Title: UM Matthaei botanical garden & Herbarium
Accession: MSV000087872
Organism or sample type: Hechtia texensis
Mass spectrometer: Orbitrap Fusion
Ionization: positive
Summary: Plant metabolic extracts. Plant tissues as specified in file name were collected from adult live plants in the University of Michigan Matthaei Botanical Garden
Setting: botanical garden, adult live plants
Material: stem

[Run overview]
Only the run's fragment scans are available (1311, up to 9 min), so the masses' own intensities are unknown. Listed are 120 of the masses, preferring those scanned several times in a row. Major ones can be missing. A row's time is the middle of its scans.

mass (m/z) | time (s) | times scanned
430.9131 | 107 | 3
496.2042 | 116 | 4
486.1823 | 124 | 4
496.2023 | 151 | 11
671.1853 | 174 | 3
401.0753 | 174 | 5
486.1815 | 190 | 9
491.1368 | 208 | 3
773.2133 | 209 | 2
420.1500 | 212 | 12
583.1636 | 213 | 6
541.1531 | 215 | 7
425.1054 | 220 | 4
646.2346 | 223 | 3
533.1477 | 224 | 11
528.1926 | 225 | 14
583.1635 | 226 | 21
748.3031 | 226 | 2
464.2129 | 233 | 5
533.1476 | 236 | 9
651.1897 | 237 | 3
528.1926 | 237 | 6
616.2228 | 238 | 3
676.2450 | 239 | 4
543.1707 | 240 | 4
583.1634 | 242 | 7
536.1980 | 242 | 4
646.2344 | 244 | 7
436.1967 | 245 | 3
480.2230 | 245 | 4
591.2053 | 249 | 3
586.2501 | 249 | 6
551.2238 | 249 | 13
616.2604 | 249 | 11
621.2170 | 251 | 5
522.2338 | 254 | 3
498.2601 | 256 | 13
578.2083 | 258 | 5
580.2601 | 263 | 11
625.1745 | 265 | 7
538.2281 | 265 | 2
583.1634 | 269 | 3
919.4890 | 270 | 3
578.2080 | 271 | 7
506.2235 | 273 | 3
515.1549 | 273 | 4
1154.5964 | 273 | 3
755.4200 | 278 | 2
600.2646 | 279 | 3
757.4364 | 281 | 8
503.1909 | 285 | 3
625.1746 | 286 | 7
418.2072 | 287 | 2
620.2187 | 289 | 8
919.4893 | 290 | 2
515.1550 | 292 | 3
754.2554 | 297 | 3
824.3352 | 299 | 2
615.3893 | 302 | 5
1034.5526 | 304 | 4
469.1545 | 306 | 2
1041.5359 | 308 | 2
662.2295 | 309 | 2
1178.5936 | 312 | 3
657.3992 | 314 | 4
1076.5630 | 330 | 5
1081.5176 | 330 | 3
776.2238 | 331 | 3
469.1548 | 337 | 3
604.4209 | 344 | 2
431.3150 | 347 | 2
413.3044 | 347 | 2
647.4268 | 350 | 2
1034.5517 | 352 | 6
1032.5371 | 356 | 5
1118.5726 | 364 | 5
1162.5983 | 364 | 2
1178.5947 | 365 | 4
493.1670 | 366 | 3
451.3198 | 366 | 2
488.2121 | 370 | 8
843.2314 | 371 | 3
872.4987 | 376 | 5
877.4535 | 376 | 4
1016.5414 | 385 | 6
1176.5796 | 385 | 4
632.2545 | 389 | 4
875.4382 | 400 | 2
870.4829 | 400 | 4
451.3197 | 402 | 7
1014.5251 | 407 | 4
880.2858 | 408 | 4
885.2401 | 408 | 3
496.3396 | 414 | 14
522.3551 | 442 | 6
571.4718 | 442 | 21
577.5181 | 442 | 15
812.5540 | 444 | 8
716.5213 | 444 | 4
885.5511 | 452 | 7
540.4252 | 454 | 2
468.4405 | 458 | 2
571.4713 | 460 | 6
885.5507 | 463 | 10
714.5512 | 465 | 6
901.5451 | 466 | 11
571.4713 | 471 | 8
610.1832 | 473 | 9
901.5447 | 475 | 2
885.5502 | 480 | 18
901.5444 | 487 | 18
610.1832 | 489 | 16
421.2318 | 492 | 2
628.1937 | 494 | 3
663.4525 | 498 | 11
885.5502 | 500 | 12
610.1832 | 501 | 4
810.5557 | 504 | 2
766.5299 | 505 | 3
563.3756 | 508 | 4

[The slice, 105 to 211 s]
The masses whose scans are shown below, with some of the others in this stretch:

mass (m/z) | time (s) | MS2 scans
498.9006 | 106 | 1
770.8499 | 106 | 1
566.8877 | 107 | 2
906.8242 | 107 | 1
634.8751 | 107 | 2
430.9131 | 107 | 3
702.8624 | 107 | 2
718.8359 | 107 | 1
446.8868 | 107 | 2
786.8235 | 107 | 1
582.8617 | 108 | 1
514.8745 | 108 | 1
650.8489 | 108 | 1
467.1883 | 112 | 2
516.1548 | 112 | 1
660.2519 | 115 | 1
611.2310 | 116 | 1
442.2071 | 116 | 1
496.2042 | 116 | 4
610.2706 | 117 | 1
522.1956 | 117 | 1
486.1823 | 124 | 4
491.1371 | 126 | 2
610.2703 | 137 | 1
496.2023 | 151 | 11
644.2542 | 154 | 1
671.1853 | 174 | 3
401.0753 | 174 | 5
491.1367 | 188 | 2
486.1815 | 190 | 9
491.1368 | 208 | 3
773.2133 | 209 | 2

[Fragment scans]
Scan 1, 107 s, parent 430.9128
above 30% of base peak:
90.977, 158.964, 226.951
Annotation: Reads as salt cluster ion.

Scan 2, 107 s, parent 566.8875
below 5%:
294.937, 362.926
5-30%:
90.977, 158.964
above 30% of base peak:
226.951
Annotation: Reads as salt cluster ion.

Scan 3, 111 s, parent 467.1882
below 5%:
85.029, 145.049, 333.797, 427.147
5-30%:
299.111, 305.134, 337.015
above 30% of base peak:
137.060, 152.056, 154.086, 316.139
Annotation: Composition C21H32NaO10+; not identified further. This scan alone may not settle the call.

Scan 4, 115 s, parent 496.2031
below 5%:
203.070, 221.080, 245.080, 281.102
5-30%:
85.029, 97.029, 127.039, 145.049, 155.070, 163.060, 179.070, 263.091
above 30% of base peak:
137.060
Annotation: Likely formula C20H30O13 ([M+NH4]+, ion C20H34NO13+). Class: Organooxygen compounds.

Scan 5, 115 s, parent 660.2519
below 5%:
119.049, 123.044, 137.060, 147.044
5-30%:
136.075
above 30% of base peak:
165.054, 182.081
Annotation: Tentative formulas, best first: C29H42NO16+ 0.23.

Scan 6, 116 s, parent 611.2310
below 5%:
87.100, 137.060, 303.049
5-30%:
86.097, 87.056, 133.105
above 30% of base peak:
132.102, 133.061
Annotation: Fragments with one fitting formula: 87.056 C3H7N2O+, 86.097 C5H12N+.

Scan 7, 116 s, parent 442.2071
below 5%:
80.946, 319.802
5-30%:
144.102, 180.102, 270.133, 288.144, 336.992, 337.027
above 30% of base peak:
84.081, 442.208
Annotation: Tentative formulas, best first: C21H32NO9+ 0.72. Fragments with one fitting formula: 84.081 C5H10N+.

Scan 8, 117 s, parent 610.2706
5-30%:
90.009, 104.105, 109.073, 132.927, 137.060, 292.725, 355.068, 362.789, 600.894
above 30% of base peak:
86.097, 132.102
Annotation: Fragments with one fitting formula: 132.102 C6H14NO2+, 86.097 C5H12N+.

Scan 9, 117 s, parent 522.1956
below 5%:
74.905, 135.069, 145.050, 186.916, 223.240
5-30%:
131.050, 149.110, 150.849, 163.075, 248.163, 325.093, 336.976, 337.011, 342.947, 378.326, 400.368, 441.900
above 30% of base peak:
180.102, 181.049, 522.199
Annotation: Likely formula C25H31NO11 ([M+H]+, ion C25H32NO11+). Class: Tannins.
Ranked candidates for C25H31NO11 [M+H]+: COc1cc(C(=O)OCC2OC(Oc3ccc(CCNC(C)=O)cc3)C(O)C(O)C2O)cc(OC)c1O (in silico) (0.19); none of these (0.81)

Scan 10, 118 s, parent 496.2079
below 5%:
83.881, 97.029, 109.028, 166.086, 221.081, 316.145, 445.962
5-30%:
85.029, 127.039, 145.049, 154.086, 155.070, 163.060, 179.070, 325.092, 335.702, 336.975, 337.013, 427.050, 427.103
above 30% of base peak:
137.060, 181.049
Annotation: Tentative formulas, best first: C26H30N3O7+ 0.11. Fragments with one fitting formula: 85.029 C4H5O2+.

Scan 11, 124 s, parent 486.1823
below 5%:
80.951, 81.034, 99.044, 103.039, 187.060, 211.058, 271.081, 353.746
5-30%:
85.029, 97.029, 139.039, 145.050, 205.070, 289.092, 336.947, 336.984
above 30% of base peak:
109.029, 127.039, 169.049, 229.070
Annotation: Likely formula C18H28O14 ([M+NH4]+, ion C18H32NO14+).

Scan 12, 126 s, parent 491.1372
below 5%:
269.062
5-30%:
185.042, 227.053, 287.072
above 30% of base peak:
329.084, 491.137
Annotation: Elutes with scan 11, and together they fit one molecule, C18H28O14, as [M+NH4]+ there and [M+Na]+ here. That would make the ion C18H28NaO14+.

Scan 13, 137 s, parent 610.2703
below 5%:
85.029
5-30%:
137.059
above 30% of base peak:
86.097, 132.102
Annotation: Level 4: C26H44NO15+.

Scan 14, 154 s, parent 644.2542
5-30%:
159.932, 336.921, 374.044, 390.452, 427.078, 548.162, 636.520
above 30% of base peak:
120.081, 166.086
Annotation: Tentative composition C29H42NO15+.

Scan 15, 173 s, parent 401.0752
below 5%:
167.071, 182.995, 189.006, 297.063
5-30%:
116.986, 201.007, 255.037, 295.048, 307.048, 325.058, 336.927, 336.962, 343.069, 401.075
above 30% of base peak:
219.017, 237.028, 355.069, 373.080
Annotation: Reads as metal adduct ion.

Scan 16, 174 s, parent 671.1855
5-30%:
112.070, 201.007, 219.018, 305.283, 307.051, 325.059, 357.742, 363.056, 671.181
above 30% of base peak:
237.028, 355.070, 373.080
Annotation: Reads as siloxane background ion.

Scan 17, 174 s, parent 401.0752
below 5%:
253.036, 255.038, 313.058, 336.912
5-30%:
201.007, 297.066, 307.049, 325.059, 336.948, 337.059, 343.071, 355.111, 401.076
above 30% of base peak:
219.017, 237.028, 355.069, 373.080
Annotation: Reads as metal adduct ion.

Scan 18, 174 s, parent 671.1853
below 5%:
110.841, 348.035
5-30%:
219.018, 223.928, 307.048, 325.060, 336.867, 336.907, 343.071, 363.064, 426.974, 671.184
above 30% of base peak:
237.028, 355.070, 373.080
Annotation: Reads as siloxane background ion.

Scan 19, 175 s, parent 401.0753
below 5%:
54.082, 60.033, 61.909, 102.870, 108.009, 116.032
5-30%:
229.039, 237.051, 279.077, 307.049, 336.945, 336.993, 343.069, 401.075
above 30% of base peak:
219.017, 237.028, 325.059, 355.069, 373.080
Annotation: Reads as metal adduct ion.

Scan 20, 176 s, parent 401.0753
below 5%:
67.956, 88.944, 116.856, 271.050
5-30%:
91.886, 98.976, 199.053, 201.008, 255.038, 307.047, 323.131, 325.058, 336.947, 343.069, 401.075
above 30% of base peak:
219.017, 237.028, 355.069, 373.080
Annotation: Reads as metal adduct ion.

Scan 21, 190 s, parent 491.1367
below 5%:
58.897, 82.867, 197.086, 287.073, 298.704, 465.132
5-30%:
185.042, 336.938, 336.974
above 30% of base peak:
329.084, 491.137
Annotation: Likely formula C18H28O14 ([M+Na]+, ion C18H28NaO14+). This scan alone may not settle the call.
Ranked candidates for C18H28O14 [M+Na]+: CC(=O)OCC1OC(OC2(CO)OC(COC(C)=O)C(OC(C)=O)C2O)C(O)C(O)C1O (0.05); CC(=O)OCC1OC(OC2(COC(C)=O)OC(CO)C(O)C2O)C(O)C(OC(C)=O)C1O (0.03); CC(=O)OCC1OC(CO)(OC2OC(CO)C(O)C(OC(C)=O)C2O)C(O)C1OC(C)=O (0.03); none of these (0.89)

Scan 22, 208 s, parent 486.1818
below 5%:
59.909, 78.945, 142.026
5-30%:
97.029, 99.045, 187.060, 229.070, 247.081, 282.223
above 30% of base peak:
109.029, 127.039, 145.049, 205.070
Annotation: This mass peaks at the same time as that of scan 21, and the two masses fit one molecule, C18H28O14, as [M+Na]+ there and [M+NH4]+ here. That would make the ion C18H32NO14+.
Ranked candidates for C18H28O14 [M+NH4]+: CC(=O)OCC1OC(OC2(COC(C)=O)OC(CO)C(O)C2O)C(O)C(OC(C)=O)C1O (0.06); CC(=O)OCC1OC(CO)(OC2OC(CO)C(O)C(OC(C)=O)C2O)C(O)C1OC(C)=O (0.05); CC(=O)OCC1OC(OC2(CO)OC(COC(C)=O)C(OC(C)=O)C2O)C(O)C(O)C1O (0.04); none of these (0.85)

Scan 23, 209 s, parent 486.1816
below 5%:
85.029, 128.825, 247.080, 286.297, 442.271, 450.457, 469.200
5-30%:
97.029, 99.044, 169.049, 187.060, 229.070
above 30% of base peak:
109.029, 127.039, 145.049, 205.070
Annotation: This mass peaks at the same time as that of scan 21, and the two masses fit one molecule, C18H28O14, as [M+Na]+ there and [M+NH4]+ here. So this ion is probably C18H32NO14+.
Ranked candidates for C18H28O14 [M+NH4]+: CC(=O)OCC1OC(OC2(COC(C)=O)OC(CO)C(O)C2O)C(O)C(OC(C)=O)C1O (0.06); CC(=O)OCC1OC(CO)(OC2OC(CO)C(O)C(OC(C)=O)C2O)C(O)C1OC(C)=O (0.05); CC(=O)OCC1OC(OC2(CO)OC(COC(C)=O)C(OC(C)=O)C2O)C(O)C(O)C1O (0.04); none of these (0.85)

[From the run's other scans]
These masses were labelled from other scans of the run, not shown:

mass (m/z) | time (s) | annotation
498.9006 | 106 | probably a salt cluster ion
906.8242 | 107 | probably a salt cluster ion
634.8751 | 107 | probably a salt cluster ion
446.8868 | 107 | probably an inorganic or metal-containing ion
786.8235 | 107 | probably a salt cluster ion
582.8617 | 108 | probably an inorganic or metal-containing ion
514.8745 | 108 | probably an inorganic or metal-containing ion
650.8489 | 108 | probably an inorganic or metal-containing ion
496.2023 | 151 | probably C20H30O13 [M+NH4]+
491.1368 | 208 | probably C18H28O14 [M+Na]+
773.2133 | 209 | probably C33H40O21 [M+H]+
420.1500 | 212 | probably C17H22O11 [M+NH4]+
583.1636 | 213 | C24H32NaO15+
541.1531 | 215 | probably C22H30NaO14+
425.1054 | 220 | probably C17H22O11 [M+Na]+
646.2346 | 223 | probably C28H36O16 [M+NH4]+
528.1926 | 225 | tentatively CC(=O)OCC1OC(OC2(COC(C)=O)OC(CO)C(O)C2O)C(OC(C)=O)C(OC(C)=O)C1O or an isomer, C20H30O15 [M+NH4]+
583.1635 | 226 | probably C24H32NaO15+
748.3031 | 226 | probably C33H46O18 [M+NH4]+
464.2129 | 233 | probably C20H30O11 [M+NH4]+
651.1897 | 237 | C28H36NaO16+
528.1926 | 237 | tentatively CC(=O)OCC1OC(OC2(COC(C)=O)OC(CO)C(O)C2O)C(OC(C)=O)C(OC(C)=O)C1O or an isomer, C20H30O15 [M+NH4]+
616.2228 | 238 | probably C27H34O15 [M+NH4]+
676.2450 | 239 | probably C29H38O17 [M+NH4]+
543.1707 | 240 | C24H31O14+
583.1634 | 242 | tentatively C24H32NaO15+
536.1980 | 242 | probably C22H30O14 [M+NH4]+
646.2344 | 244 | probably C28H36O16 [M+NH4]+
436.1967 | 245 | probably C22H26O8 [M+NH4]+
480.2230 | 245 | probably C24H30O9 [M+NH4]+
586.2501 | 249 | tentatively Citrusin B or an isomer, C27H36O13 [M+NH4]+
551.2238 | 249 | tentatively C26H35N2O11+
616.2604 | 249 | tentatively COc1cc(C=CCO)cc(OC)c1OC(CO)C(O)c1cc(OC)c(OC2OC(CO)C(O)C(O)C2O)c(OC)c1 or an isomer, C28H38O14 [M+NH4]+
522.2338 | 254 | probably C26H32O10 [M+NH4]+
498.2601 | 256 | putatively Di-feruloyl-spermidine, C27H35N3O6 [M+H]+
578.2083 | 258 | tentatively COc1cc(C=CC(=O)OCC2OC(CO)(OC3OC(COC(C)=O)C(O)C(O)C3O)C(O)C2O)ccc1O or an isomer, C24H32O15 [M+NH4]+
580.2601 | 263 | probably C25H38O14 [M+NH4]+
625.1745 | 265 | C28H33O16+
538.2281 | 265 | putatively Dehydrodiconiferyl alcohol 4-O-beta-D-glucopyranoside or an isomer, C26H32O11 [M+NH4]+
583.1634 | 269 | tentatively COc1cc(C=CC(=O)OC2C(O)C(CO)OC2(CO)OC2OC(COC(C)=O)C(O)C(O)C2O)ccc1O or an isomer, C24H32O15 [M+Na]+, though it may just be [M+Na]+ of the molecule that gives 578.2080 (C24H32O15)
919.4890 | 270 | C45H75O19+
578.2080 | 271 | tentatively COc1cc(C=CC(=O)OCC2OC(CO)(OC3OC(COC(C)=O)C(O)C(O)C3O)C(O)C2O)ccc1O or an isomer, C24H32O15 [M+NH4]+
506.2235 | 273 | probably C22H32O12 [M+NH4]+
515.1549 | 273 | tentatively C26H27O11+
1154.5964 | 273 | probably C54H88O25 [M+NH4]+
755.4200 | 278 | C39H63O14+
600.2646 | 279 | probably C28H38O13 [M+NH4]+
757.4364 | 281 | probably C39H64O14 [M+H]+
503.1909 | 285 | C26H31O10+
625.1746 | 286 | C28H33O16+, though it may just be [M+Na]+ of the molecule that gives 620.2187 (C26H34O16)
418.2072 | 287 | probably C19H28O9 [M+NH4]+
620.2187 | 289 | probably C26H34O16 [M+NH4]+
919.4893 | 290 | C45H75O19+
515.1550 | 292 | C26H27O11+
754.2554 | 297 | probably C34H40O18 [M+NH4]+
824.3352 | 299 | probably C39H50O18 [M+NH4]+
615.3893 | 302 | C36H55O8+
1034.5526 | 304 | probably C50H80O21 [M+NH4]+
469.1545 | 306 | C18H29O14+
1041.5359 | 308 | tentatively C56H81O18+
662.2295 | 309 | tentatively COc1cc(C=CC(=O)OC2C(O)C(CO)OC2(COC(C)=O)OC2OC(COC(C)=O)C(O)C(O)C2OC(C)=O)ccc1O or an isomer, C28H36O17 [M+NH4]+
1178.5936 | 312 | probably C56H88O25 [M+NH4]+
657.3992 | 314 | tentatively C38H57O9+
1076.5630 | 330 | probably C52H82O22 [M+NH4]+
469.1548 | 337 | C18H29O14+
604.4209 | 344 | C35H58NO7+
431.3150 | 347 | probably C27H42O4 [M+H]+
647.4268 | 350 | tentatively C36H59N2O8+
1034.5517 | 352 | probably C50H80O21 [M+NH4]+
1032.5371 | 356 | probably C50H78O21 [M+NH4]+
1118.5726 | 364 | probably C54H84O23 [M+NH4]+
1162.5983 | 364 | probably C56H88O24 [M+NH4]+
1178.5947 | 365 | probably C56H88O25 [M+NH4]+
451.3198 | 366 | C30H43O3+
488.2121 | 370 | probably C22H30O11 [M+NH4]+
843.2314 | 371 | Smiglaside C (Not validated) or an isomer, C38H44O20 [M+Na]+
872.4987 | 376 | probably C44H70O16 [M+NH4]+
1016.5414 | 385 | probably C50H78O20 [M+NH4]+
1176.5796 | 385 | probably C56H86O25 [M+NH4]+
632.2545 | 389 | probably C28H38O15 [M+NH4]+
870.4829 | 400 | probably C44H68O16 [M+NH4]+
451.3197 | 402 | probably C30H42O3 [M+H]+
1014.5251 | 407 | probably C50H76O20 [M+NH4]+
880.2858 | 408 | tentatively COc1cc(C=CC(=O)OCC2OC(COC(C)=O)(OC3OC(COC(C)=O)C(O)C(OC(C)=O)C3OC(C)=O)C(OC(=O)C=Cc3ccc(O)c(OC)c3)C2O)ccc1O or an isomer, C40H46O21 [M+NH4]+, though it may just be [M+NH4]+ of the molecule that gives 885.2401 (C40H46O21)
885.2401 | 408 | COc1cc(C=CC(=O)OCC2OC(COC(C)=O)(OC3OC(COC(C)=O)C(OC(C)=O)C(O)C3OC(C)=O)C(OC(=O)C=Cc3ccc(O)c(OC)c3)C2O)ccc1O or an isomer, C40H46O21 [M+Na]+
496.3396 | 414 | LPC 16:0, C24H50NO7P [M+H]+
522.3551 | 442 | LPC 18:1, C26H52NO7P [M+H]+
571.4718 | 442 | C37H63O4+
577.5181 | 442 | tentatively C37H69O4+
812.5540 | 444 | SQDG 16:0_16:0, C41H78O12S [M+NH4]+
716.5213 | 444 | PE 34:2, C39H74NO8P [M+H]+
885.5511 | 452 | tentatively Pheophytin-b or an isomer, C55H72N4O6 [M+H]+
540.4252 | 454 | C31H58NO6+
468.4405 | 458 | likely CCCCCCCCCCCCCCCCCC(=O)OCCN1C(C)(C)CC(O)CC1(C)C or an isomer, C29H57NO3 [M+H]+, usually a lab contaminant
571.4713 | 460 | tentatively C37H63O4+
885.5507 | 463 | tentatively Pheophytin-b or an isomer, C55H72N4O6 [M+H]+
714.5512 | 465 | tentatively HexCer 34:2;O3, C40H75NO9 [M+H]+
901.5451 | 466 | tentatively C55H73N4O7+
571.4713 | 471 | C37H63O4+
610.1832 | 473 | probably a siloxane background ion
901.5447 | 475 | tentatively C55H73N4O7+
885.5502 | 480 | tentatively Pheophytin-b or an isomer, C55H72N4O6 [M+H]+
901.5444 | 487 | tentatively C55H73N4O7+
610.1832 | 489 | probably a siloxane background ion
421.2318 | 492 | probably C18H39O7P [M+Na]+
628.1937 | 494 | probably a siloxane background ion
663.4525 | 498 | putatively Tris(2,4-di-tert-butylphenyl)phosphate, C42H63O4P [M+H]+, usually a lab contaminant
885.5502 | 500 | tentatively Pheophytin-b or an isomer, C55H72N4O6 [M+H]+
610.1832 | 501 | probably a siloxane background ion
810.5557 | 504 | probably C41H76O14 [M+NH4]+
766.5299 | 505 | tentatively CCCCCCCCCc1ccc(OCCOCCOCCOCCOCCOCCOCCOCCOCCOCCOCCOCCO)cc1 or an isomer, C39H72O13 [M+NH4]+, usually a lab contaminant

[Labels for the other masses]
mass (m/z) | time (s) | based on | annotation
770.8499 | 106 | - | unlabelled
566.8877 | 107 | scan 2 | probably a salt cluster ion
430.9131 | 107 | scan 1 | probably a salt cluster ion
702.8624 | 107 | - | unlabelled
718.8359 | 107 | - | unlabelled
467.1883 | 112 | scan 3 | probably C21H32NaO10+
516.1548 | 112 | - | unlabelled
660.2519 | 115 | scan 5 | unlabelled
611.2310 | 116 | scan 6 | unlabelled
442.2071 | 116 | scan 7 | unlabelled
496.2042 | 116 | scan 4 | probably C20H30O13 [M+NH4]+
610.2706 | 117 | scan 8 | unlabelled
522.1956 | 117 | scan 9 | probably C25H31NO11 [M+H]+
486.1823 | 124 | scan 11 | probably C18H28O14 [M+NH4]+
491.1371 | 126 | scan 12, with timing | probably [M+Na]+ of the molecule that gives 486.1823 (C18H28O14)
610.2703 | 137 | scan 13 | C26H44NO15+
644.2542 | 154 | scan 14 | tentatively C29H42NO15+
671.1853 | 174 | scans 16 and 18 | probably a siloxane background ion
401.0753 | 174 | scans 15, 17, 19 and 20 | probably a metal adduct ion
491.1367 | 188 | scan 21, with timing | probably [M+Na]+ of the molecule that gives 486.1815 (C18H28O14)
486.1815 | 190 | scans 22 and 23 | probably C18H28O14 [M+NH4]+
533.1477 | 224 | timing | probably [M+Na]+ of the molecule that gives 528.1926 (C20H30O15)
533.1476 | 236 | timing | probably [M+Na]+ of the molecule that gives 528.1926 (C20H30O15)
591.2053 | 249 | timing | probably [M+Na]+ of the molecule that gives 586.2501 (tentatively Citrusin B or an isomer)
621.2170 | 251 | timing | probably [M+Na]+ of the molecule that gives 616.2604 (C28H38O14)
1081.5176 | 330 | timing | probably [M+Na]+ of the molecule that gives 1076.5630 (C52H82O22)
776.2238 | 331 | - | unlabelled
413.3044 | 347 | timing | probably [M+H-H2O]+ of the molecule that gives 431.3150 (C27H42O4)
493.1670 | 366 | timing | probably [M+Na]+ of the molecule that gives 488.2121 (C22H30O11)
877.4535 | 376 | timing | probably [M+Na]+ of the molecule that gives 872.4987 (C44H70O16)
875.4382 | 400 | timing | probably [M+Na]+ of the molecule that gives 870.4829 (C44H68O16)
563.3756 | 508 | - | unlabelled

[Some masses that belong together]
- At 124 s, 2 masses probably come from one molecule, C18H28O14: 486.1823 [M+NH4]+ and 491.1371 [M+Na]+.
- At 190 s, 2 masses probably come from one molecule, C18H28O14: 486.1815 [M+NH4]+ and 491.1367 [M+Na]+.
- At 225 s, 2 masses probably come from one molecule, tentatively CC(=O)OCC1OC(OC2(COC(C)=O)OC(CO)C(O)C2O)C(OC(C)=O)C(OC(C)=O)C1O or an isomer (C20H30O15): 528.1926 [M+NH4]+ and 533.1477 [M+Na]+.
- At 237 s, 2 masses probably come from one molecule, tentatively CC(=O)OCC1OC(OC2(COC(C)=O)OC(CO)C(O)C2O)C(OC(C)=O)C(OC(C)=O)C1O or an isomer (C20H30O15): 528.1926 [M+NH4]+ and 533.1476 [M+Na]+.
- At 249 s, 2 masses probably come from one molecule, tentatively Citrusin B or an isomer (C27H36O13): 586.2501 [M+NH4]+ and 591.2053 [M+Na]+.
- At 249 s, 2 masses probably come from one molecule, tentatively COc1cc(C=CCO)cc(OC)c1OC(CO)C(O)c1cc(OC)c(OC2OC(CO)C(O)C(O)C2O)c(OC)c1 or an isomer (C28H38O14): 616.2604 [M+NH4]+ and 621.2170 [M+Na]+.
- At 330 s, 2 masses probably come from one molecule, C52H82O22: 1076.5630 [M+NH4]+ and 1081.5176 [M+Na]+.
- At 347 s, 2 masses probably come from one molecule, C27H42O4: 431.3150 [M+H]+ and 413.3044 [M+H-H2O]+.
- At 370 s, 2 masses probably come from one molecule, C22H30O11: 488.2121 [M+NH4]+ and 493.1670 [M+Na]+.
- At 376 s, 2 masses probably come from one molecule, C44H70O16: 872.4987 [M+NH4]+ and 877.4535 [M+Na]+.
- At 400 s, 2 masses probably come from one molecule, C44H68O16: 870.4829 [M+NH4]+ and 875.4382 [M+Na]+.